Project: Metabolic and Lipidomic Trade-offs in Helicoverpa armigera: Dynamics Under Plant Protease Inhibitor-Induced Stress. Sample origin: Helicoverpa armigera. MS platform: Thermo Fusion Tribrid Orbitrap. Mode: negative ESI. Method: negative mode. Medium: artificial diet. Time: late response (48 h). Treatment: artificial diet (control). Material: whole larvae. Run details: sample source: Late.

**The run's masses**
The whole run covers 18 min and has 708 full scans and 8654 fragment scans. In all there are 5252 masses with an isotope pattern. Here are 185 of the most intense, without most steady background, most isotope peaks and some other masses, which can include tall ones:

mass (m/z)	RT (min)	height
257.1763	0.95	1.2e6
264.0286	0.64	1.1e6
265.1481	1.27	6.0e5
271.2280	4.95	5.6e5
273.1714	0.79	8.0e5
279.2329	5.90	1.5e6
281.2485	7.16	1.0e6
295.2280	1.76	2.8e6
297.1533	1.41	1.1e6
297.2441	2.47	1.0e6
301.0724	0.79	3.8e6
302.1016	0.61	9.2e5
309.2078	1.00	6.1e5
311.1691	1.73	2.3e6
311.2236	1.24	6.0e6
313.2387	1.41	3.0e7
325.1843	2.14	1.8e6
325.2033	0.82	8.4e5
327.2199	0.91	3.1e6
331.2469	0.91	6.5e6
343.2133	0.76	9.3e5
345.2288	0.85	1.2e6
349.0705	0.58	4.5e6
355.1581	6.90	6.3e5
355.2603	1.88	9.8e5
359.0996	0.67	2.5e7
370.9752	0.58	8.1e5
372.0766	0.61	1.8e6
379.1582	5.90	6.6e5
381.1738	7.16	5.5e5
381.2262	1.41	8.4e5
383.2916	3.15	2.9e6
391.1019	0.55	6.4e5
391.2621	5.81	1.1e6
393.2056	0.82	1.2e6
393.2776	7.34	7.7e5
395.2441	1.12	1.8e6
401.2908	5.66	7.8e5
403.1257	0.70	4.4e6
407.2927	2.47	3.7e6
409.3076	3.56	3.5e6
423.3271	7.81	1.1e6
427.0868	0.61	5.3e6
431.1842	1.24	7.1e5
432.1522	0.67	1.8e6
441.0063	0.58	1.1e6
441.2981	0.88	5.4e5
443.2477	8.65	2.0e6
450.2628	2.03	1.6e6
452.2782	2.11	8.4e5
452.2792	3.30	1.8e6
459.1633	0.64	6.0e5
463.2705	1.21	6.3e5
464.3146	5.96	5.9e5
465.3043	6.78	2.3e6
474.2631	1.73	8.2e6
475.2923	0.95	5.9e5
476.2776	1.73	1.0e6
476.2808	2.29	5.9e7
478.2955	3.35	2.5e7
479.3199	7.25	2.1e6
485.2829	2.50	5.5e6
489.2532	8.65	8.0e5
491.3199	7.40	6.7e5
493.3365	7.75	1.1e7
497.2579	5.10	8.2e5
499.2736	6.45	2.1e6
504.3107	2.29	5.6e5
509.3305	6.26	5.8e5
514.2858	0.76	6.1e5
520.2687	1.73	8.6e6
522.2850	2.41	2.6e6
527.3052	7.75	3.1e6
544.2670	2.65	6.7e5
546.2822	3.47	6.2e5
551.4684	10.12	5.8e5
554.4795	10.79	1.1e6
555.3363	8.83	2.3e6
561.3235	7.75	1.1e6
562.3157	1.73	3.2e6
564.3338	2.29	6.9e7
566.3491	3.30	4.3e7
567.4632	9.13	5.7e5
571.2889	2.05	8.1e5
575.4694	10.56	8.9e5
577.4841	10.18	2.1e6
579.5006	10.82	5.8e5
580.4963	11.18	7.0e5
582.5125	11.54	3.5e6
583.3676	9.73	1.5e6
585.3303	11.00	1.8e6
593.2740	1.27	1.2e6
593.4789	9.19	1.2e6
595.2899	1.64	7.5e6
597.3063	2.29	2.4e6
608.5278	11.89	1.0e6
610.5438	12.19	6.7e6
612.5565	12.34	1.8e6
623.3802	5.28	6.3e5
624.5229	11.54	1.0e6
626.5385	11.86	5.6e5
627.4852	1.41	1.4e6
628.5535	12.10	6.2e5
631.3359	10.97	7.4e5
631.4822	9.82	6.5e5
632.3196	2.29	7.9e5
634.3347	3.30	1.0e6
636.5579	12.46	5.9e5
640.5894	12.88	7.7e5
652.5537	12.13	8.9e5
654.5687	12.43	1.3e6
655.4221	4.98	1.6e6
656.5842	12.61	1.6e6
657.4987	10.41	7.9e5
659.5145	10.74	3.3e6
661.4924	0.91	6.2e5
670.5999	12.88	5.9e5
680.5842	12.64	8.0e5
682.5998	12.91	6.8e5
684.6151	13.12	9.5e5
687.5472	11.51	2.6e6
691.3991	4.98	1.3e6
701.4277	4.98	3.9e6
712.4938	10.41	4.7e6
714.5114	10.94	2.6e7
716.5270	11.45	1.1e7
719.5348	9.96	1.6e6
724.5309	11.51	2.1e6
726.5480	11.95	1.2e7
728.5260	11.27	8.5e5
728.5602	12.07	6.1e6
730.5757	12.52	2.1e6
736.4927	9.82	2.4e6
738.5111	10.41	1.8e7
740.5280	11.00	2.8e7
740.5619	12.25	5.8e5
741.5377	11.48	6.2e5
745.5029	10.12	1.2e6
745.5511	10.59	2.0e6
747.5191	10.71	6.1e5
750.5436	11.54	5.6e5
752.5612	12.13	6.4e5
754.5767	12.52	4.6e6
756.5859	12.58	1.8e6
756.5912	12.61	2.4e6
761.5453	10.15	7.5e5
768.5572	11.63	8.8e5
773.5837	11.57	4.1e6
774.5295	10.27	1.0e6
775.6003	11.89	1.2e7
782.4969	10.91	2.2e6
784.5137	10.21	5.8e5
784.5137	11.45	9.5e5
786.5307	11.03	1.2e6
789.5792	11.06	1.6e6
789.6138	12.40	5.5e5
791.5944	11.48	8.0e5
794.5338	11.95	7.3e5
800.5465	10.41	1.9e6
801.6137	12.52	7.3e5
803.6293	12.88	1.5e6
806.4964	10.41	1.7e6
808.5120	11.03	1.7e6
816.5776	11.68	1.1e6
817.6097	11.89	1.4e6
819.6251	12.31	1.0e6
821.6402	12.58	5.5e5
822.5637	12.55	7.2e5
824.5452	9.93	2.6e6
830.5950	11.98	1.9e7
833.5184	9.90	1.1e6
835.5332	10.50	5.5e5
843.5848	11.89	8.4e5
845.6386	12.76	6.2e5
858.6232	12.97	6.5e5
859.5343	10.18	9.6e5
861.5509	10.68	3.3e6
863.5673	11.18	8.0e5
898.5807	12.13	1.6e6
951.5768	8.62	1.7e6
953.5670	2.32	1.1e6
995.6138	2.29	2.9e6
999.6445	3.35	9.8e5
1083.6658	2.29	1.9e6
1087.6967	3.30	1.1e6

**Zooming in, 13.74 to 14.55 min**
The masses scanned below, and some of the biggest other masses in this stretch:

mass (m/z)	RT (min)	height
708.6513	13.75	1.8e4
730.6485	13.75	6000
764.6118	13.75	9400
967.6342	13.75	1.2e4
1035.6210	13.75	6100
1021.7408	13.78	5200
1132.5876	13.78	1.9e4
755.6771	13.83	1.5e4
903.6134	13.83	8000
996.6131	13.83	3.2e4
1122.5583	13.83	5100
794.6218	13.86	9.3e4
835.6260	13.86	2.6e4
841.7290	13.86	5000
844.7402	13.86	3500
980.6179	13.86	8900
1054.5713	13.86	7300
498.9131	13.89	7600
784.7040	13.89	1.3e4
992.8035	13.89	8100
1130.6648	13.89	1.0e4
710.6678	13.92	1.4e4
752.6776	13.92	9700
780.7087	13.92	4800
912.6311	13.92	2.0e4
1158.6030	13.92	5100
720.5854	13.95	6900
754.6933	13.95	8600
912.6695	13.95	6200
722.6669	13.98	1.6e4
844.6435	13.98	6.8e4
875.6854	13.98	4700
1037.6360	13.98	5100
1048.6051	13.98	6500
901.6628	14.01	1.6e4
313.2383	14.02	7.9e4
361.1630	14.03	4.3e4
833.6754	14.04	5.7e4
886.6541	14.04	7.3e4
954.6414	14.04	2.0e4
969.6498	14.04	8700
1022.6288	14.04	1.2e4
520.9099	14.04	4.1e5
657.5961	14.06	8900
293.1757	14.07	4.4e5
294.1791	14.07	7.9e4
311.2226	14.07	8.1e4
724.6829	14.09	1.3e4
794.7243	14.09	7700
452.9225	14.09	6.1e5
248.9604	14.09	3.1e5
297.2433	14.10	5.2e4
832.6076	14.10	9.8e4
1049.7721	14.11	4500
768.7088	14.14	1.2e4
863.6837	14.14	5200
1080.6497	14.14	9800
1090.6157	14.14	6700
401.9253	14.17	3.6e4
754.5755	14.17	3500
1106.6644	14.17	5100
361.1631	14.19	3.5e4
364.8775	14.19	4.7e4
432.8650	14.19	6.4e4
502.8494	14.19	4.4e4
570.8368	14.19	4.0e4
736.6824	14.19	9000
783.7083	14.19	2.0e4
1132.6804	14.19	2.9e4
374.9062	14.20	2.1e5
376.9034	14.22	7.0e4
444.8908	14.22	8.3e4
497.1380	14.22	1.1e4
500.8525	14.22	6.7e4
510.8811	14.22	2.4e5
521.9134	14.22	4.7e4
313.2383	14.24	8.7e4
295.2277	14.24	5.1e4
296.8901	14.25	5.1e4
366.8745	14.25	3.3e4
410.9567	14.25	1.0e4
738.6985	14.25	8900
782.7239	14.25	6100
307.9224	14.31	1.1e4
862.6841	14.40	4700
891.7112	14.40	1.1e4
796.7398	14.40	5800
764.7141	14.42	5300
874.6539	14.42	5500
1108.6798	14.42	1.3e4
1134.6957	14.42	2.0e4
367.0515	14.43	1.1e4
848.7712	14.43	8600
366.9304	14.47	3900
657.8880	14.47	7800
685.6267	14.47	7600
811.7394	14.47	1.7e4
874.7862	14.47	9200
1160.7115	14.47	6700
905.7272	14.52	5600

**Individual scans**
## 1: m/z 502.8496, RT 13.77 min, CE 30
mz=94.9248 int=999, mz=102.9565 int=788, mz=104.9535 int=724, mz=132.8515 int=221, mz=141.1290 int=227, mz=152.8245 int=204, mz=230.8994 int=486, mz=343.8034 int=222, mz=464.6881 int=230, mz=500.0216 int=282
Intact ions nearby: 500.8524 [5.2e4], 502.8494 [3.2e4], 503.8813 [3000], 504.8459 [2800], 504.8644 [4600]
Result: Likely inorganic or metal-containing ion. Confidence 0.80.

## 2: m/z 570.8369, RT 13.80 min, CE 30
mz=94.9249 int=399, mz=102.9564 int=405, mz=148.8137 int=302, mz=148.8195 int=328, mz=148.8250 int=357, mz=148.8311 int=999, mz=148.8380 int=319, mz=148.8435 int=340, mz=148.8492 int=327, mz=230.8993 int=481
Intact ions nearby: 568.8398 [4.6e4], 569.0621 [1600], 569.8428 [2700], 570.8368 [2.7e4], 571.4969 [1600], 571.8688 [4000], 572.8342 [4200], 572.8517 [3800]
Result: Likely inorganic or metal-containing ion. Confidence 0.80.

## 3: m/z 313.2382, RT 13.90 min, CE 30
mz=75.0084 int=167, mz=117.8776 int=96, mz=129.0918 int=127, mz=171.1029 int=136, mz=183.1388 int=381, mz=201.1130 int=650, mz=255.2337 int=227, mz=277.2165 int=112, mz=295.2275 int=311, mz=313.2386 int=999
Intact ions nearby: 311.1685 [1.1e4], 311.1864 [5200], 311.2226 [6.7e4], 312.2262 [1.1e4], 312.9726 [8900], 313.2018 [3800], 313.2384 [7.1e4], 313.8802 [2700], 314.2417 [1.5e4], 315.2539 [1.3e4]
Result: The ion is C18H33O4-. Possibly formed in the source. Confidence 1.00.
Peak formulas, by exact mass: 313.2386 = C18H33O4- precursor; 295.2275 = C18H31O3- (loss of H2O); 277.2165 = C18H29O2- (loss of 2 H2O); 255.2337 = C16H31O2- (loss of C2H2O2); 201.1130 = C10H17O4-; 183.1388 = C11H19O2-; 171.1029 = C9H15O3-; 129.0918 = C7H13O2-; 75.0084 = C2H3O3-

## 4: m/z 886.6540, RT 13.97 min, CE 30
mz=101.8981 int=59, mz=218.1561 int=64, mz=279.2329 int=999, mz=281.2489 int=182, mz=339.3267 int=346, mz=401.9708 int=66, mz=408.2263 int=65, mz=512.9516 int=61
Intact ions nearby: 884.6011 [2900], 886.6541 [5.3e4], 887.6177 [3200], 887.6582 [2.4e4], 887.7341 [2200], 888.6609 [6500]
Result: Ion C49H93NO10P-, likely [M+HCOO]- of C48H92NO8P; structure open. Confidence 0.92.
Peak formulas, by exact mass: 339.3267 = C22H43O2-; 281.2489 = C18H33O2-; 279.2329 = C18H31O2-; 218.1561 = C14H20NO-

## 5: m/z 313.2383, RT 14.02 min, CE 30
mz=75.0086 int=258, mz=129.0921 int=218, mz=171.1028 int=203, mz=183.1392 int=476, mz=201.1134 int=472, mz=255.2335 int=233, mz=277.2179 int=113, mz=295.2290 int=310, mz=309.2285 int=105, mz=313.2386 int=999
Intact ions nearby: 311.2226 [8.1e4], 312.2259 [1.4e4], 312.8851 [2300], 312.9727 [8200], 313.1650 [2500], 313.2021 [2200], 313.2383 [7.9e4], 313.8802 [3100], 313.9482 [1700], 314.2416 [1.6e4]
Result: The ion is C18H33O4-. Possibly formed in the source. Confidence 1.00.
Peak formulas, by exact mass: 313.2386 = C18H33O4- precursor; 295.2290 = C18H31O3- (loss of H2O); 277.2179 = C18H29O2- (loss of 2 H2O); 255.2335 = C16H31O2- (loss of C2H2O2); 201.1134 = C10H17O4-; 183.1392 = C11H19O2-; 171.1028 = C9H15O3-; 129.0921 = C7H13O2-; 75.0086 = C2H3O3-

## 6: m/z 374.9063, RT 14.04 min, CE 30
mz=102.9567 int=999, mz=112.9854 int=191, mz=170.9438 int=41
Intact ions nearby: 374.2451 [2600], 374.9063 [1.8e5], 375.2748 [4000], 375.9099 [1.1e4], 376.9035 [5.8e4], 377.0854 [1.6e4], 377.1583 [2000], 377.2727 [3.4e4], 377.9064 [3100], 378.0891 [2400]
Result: Reads as salt cluster ion (C5H5O10ClNa5-). Confidence 0.97.

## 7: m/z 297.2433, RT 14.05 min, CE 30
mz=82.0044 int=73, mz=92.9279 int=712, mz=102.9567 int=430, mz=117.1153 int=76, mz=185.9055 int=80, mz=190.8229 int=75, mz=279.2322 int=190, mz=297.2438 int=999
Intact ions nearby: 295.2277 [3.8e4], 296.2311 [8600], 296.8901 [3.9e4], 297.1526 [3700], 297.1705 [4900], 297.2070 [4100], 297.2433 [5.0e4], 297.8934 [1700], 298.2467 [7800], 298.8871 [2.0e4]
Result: Likely inorganic or metal-containing ion. Confidence 0.80. The spectrum may be mixed.

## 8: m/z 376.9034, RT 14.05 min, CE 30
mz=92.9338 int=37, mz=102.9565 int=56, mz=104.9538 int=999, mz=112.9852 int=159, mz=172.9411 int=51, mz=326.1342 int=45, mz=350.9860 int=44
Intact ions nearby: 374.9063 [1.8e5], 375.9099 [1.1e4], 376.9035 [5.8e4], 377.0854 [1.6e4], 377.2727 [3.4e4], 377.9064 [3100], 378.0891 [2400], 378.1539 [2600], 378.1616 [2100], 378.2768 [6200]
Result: Likely inorganic or metal-containing ion. Confidence 0.80.

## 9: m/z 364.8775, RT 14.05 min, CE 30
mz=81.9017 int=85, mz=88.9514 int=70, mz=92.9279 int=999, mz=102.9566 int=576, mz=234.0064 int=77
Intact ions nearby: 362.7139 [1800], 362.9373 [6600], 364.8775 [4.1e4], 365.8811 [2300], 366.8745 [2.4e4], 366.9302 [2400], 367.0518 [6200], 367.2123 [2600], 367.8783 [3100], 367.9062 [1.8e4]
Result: Likely inorganic or metal-containing ion. Confidence 0.65.

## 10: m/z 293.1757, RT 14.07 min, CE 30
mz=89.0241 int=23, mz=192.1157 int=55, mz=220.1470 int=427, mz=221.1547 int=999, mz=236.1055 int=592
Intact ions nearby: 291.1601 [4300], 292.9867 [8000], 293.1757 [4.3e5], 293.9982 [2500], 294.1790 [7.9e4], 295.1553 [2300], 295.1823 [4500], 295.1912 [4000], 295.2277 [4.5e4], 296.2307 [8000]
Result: Candidate ion formulas, none certain: C17H25O4-, score 0.90. Top candidate: [M-H]- of C17H26O4. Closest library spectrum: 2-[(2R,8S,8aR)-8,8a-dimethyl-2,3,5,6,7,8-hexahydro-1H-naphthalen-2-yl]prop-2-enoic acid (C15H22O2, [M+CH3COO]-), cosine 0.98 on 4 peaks; too weak to name it.

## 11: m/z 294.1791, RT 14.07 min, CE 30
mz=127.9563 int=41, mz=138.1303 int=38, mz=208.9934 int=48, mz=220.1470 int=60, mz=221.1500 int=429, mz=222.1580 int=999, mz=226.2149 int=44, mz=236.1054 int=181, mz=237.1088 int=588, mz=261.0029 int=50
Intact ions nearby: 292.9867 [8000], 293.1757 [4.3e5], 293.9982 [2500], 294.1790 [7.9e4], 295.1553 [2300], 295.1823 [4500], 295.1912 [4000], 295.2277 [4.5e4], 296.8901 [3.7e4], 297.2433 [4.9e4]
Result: The ion is C17H25O4-. The selected precursor is its M+1 isotope peak.

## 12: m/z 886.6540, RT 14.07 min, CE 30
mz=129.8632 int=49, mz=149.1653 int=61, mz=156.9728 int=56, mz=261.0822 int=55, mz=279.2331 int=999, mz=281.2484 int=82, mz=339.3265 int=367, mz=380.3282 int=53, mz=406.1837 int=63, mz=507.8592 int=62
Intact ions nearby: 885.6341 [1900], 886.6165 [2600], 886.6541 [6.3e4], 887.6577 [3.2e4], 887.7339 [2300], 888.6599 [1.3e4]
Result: Ion C49H93NO10P-, likely [M+HCOO]- of C48H92NO8P; structure open. Confidence 0.92.
Peak formulas, by exact mass: 380.3282 = C20H47NO3P-; 339.3265 = C22H43O2-; 281.2484 = C18H33O2-; 279.2331 = C18H31O2-

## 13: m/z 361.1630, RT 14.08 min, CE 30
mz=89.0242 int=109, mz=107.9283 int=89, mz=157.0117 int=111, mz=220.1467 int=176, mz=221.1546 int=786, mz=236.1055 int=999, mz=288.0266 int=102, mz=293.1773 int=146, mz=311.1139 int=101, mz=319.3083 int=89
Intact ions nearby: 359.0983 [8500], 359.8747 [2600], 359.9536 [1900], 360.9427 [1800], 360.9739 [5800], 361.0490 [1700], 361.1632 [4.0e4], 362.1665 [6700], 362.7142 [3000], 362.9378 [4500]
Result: Tentatively CC(C)(C)C1=CC(O)(CCC(=O)O)C=C(C(C)(C)C)C1=O (C17H26O4, [M-H+HCOONa]-). Another ion of the same compound would help confirm this. Confidence 0.61.
Peak formulas, by exact mass: 293.1773 = C17H25O4- (loss of CHNaO2); 236.1055 = C13H16O4-•; 221.1546 = C14H21O2-; 220.1467 = C14H20O2-•; 157.0117 = C4H6NaO5-; 89.0242 = C3H5O3-

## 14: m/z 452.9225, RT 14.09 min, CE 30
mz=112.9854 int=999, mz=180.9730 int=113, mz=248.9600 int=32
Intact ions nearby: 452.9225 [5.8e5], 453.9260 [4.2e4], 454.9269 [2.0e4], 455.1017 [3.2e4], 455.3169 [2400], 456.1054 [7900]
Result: Reads as salt cluster ion (C7H7O14Na6-). Confidence 0.96.

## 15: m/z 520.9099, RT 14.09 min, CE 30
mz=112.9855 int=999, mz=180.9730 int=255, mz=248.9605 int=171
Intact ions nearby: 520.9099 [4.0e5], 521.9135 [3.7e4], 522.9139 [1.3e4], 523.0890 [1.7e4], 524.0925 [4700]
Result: Likely inorganic or metal-containing ion. Confidence 0.80.

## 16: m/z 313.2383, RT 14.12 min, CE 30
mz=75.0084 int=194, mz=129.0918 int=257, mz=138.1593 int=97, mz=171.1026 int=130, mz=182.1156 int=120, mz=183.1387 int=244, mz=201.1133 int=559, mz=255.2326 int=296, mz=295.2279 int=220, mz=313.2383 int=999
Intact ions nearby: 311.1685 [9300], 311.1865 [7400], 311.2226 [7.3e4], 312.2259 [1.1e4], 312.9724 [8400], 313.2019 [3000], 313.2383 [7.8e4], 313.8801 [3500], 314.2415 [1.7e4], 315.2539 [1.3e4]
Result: The ion is C18H33O4-. Possibly formed in the source. Confidence 1.00.
Peak formulas, by exact mass: 313.2383 = C18H33O4- precursor; 295.2279 = C18H31O3- (loss of H2O); 255.2326 = C16H31O2- (loss of C2H2O2); 201.1133 = C10H17O4-; 183.1387 = C11H19O2-; 171.1026 = C9H15O3-; 129.0918 = C7H13O2-; 75.0084 = C2H3O3-

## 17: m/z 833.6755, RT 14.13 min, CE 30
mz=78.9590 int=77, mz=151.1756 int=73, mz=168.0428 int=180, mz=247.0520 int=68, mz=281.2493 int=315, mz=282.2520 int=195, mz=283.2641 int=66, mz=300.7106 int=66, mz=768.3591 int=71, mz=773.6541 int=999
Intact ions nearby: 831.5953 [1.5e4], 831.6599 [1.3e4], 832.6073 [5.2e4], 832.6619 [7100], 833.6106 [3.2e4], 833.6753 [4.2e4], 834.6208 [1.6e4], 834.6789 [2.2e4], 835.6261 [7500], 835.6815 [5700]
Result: Lipid: SM 40:0;O2 (C45H93N2O6P, [M+HCOO]-).
Peak formulas, by exact mass: 773.6541 = C44H90N2O6P- (loss of C2H4O2); 283.2641 = C18H35O2-; 281.2493 = C18H33O2-; 168.0428 = C4H11NO4P-; 78.9590 = O3P-

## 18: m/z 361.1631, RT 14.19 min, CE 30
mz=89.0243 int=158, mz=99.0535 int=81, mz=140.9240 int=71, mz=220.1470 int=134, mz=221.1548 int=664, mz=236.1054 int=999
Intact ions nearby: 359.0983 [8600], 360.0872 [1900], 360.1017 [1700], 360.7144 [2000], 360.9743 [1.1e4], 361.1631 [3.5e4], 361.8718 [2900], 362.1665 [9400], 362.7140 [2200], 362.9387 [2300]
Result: Tentatively CC(C)(C)C1=CC(O)(CCC(=O)O)C=C(C(C)(C)C)C1=O (C17H26O4, [M-H+HCOONa]-). Another ion of the same compound would help confirm this. Confidence 0.58.
Peak formulas, by exact mass: 236.1054 = C13H16O4-•; 221.1548 = C14H21O2-; 220.1470 = C14H20O2-•; 89.0243 = C3H5O3-

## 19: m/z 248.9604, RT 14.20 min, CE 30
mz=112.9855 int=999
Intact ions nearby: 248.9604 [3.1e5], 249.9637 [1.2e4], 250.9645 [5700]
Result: Likely inorganic or metal-containing ion. Confidence 0.65.

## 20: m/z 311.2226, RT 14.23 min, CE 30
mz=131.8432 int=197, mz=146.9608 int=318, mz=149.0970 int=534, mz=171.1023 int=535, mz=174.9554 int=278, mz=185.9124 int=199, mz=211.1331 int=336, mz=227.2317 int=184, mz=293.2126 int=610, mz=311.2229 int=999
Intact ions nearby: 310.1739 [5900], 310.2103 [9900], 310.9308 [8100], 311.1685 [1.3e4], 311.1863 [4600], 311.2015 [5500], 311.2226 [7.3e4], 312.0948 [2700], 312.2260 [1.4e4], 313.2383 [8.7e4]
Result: The ion is C18H31O4-. Confidence 1.00.
Peak formulas, by exact mass: 311.2229 = C18H31O4- precursor; 293.2126 = C18H29O3- (loss of H2O); 211.1331 = C12H19O3-; 171.1023 = C9H15O3-; 149.0970 = C10H13O-

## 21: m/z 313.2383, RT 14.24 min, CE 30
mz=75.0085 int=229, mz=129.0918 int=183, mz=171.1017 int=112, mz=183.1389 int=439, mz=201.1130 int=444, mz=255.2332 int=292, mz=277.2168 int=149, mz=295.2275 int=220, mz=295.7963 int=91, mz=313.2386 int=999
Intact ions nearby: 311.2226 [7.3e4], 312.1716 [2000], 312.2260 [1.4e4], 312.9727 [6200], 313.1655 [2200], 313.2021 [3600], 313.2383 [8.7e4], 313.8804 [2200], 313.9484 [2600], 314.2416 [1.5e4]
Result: The ion is C18H33O4-. Possibly formed in the source. Confidence 1.00.
Peak formulas, by exact mass: 313.2386 = C18H33O4- precursor; 295.2275 = C18H31O3- (loss of H2O); 277.2168 = C18H29O2- (loss of 2 H2O); 255.2332 = C16H31O2- (loss of C2H2O2); 201.1130 = C10H17O4-; 183.1389 = C11H19O2-; 171.1017 = C9H15O3-; 129.0918 = C7H13O2-; 75.0085 = C2H3O3-

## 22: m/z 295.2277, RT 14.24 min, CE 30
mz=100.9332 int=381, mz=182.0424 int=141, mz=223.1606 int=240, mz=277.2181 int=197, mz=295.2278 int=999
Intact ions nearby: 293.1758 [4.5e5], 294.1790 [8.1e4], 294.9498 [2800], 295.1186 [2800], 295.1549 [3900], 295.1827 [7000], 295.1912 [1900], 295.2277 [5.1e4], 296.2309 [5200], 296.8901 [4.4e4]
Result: Tentative composition C18H31O3-.

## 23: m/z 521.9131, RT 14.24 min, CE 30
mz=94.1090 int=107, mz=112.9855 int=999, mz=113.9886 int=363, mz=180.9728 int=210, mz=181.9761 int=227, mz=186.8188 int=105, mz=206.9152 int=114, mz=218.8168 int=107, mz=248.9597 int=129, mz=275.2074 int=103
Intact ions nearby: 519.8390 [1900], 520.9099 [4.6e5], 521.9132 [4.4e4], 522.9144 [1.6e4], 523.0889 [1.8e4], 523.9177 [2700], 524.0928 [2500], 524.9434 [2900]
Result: Likely inorganic or metal-containing ion. Confidence 0.80.

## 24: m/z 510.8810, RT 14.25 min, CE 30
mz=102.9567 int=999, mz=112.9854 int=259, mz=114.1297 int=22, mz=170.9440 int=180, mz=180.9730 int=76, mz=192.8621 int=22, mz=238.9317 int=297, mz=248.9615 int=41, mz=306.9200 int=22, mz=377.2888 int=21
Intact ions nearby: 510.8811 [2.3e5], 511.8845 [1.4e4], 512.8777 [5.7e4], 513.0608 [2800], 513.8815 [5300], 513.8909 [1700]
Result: Likely inorganic or metal-containing ion. Confidence 0.80.

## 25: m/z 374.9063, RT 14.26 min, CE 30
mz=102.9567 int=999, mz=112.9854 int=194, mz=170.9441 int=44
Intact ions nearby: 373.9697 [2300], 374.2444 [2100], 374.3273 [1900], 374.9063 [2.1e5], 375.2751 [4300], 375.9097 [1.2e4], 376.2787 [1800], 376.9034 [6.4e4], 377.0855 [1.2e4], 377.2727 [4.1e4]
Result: Reads as salt cluster ion (C5H5O10ClNa5-). Confidence 0.97.

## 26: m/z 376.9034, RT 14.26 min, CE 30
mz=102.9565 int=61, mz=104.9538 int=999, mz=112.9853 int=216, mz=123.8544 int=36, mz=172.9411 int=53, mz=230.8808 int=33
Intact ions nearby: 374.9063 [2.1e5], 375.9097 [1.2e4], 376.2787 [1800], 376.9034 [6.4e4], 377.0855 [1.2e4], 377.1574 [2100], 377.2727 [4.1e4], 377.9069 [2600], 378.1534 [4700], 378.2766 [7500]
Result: Likely inorganic or metal-containing ion. Confidence 0.80.

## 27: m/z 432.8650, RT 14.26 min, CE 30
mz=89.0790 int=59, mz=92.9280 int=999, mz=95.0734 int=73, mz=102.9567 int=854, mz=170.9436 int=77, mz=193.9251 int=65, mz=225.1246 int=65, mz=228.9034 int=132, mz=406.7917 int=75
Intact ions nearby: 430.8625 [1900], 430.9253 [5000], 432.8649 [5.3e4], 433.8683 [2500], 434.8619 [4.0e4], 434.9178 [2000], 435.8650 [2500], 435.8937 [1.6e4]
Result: Likely inorganic or metal-containing ion. Confidence 0.80.

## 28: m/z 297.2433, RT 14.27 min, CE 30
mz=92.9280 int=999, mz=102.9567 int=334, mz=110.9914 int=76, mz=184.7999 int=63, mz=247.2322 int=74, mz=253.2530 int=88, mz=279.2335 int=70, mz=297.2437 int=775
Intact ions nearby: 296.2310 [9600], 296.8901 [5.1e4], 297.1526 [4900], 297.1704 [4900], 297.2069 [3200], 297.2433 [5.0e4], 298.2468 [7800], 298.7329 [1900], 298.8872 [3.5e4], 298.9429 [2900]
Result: Likely inorganic or metal-containing ion. Confidence 0.80. The spectrum may be mixed.

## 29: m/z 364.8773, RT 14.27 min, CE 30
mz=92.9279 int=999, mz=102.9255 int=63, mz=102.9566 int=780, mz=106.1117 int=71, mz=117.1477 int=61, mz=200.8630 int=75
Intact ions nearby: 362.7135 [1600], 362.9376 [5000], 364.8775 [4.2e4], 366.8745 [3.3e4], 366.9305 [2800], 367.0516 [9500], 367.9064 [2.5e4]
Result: Likely inorganic or metal-containing ion. Confidence 0.65.

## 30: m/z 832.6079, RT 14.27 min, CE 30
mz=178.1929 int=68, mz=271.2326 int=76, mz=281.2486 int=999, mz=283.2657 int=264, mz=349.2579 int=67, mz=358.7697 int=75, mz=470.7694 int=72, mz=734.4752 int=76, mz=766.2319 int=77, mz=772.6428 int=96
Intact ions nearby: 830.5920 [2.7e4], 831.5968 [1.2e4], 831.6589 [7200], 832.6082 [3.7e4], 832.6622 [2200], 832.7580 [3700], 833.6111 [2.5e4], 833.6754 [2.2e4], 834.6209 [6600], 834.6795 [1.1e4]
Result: Ion C45H87NO10P-, likely [M+HCOO]- of C44H86NO8P; structure open. This scan alone may not settle the call. Confidence 0.76.
Peak formulas, by exact mass: 349.2579 = C18H37O6-; 283.2657 = C18H35O2-; 281.2486 = C18H33O2-

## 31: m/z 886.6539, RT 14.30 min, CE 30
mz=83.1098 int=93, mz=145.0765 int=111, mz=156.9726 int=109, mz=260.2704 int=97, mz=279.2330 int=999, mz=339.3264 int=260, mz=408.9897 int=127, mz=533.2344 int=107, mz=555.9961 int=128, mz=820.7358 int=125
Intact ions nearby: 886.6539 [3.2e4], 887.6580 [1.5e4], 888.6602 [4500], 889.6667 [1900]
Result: Tentatively the lipid PC 40:2 (C48H92NO8P, [M+HCOO]-). Confidence 0.55.
Peak formulas, by exact mass: 339.3264 = C22H43O2-; 279.2330 = C18H31O2-

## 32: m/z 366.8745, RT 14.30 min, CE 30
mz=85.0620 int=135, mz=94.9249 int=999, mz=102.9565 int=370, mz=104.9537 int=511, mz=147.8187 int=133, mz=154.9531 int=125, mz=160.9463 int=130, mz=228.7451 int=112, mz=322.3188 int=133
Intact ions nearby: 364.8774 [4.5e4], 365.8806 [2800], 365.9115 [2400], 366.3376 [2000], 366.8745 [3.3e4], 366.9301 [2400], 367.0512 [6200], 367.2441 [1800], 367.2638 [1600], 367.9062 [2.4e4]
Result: Likely inorganic or metal-containing ion. Confidence 0.80.

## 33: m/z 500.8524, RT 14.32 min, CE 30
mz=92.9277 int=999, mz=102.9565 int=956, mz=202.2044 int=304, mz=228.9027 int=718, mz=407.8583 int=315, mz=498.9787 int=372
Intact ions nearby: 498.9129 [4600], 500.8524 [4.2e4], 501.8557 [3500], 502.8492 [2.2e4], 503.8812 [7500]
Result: Reads as salt cluster ion (C6O6Cl2F9Na4-). Confidence 0.84.

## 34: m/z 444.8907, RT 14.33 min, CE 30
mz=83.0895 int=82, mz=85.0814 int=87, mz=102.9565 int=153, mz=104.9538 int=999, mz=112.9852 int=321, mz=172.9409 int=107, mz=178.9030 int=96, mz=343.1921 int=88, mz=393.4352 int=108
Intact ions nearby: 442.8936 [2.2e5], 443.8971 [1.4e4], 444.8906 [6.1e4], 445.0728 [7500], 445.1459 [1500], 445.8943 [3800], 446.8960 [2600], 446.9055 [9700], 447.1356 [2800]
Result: Likely inorganic or metal-containing ion. Confidence 0.80.

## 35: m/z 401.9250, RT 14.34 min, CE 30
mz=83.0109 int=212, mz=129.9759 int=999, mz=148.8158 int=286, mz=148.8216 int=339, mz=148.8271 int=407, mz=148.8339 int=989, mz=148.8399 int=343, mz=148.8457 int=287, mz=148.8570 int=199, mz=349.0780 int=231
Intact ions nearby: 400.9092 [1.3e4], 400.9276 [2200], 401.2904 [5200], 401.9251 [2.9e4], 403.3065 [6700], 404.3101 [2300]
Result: Likely inorganic or metal-containing ion. Confidence 0.80.

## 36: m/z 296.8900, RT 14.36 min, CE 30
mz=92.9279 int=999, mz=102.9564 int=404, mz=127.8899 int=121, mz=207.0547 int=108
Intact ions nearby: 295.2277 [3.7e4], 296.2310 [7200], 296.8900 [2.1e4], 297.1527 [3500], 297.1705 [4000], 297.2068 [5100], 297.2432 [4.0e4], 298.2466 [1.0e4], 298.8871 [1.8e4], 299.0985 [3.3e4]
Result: Likely inorganic or metal-containing ion. Confidence 0.65. The spectrum may be mixed.

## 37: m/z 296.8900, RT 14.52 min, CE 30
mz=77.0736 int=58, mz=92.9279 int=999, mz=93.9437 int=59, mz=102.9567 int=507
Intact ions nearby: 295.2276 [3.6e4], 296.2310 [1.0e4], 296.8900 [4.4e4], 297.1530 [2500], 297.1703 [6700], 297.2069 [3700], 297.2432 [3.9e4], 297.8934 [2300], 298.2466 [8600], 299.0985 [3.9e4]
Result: Reads as salt cluster ion (C3H3O6Cl2Na4-). Confidence 0.94. The spectrum may be mixed.

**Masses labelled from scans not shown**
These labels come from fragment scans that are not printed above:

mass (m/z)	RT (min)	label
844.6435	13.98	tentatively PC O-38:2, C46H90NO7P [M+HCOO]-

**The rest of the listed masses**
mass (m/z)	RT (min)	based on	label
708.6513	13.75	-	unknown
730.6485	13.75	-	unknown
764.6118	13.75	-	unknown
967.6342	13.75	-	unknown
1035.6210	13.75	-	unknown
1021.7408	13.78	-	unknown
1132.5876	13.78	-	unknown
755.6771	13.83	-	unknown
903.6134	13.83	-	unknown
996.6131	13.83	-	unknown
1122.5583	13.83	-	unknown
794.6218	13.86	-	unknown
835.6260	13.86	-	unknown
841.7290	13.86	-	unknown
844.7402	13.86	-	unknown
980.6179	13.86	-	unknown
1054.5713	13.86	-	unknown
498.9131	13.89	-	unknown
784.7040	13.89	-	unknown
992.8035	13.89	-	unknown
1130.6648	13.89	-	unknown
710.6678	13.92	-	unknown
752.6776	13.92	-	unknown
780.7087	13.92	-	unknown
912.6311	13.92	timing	probably [M+HCOO+HCOONa]- of the molecule that gives 844.6435 (tentatively PC O-38:2)
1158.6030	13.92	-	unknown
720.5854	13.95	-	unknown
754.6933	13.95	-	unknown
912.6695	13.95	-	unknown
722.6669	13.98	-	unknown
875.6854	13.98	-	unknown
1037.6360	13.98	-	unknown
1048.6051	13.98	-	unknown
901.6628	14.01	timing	probably [M+HCOO+HCOONa]- of the molecule that gives 833.6754 (SM 40:0;O2)
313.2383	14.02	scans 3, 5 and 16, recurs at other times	C18H33O4- (perhaps background, or a peak's tail)
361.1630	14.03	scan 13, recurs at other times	tentatively CC(C)(C)C1=CC(O)(CCC(=O)O)C=C(C(C)(C)C)C1=O, C17H26O4 [M-H+HCOONa]-, usually a lab contaminant (perhaps background, or a peak's tail)
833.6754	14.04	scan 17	SM 40:0;O2, C45H93N2O6P [M+HCOO]-
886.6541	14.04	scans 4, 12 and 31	tentatively PC 40:2, C48H92NO8P [M+HCOO]-
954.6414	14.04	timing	probably [M+HCOO+HCOONa]- of the molecule that gives 886.6541 (tentatively PC 40:2)
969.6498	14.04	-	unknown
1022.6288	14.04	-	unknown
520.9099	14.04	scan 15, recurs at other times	probably an inorganic or metal-containing ion (perhaps background, or a peak's tail)
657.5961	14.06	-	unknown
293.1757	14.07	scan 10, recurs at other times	unknown (perhaps background, or a peak's tail)
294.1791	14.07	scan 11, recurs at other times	perhaps an isotope peak of C17H25O4- (perhaps background, or a peak's tail)
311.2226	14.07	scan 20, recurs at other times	C18H31O4- (perhaps background, or a peak's tail)
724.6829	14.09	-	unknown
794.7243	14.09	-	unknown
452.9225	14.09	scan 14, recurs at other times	probably a salt cluster ion (perhaps background, or a peak's tail)
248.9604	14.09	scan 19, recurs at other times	probably an inorganic or metal-containing ion (perhaps background, or a peak's tail)
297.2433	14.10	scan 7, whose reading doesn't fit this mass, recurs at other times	unknown (perhaps background, or a peak's tail)
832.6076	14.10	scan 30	probably C44H86NO8P [M+HCOO]-
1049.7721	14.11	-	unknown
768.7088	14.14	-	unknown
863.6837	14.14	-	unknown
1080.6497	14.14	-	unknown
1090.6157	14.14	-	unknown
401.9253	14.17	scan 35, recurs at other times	probably an inorganic or metal-containing ion (perhaps background, or a peak's tail)
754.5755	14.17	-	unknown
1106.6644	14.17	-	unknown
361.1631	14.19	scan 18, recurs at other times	tentatively CC(C)(C)C1=CC(O)(CCC(=O)O)C=C(C(C)(C)C)C1=O, C17H26O4 [M-H+HCOONa]-, usually a lab contaminant (perhaps background, or a peak's tail)
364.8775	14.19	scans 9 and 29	probably an inorganic or metal-containing ion
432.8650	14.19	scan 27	probably an inorganic or metal-containing ion
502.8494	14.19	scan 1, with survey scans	probably an isotope peak of 500.8525
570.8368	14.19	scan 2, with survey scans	probably an isotope peak of 568.8400
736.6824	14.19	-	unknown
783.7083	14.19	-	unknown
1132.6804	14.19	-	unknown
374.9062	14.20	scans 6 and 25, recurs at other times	probably a salt cluster ion (perhaps background, or a peak's tail)
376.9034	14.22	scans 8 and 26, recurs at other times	probably an inorganic or metal-containing ion (perhaps background, or a peak's tail)
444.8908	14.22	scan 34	probably an inorganic or metal-containing ion
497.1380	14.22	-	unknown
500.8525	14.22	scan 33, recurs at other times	probably a salt cluster ion (perhaps background, or a peak's tail)
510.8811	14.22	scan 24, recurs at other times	probably an inorganic or metal-containing ion (perhaps background, or a peak's tail)
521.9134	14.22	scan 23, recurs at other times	probably an inorganic or metal-containing ion (perhaps background, or a peak's tail)
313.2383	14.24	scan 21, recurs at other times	C18H33O4- (perhaps background, or a peak's tail)
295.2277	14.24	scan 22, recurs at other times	tentatively C18H31O3- (perhaps background, or a peak's tail)
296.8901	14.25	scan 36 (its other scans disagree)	probably an inorganic or metal-containing ion
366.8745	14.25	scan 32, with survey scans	probably an isotope peak of 364.8775
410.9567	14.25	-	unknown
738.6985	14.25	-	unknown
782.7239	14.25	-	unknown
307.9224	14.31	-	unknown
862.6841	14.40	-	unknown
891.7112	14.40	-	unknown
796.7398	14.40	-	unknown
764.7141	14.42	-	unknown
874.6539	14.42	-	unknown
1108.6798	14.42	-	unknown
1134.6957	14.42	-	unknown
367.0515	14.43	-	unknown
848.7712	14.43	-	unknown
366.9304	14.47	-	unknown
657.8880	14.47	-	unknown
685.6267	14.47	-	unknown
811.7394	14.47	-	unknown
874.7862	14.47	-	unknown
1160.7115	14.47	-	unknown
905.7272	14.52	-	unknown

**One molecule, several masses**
- At 13.98 min, 2 masses probably come from one molecule, tentatively PC O-38:2 (C46H90NO7P): 844.6435 [M+HCOO]- and 912.6311 [M+HCOO+HCOONa]-.
- At 14.04 min, 2 masses probably come from one molecule, SM 40:0;O2 (C45H93N2O6P): 833.6754 [M+HCOO]- and 901.6628 [M+HCOO+HCOONa]-.
- At 14.04 min, 2 masses probably come from one molecule, tentatively PC 40:2 (C48H92NO8P): 886.6541 [M+HCOO]- and 954.6414 [M+HCOO+HCOONa]-.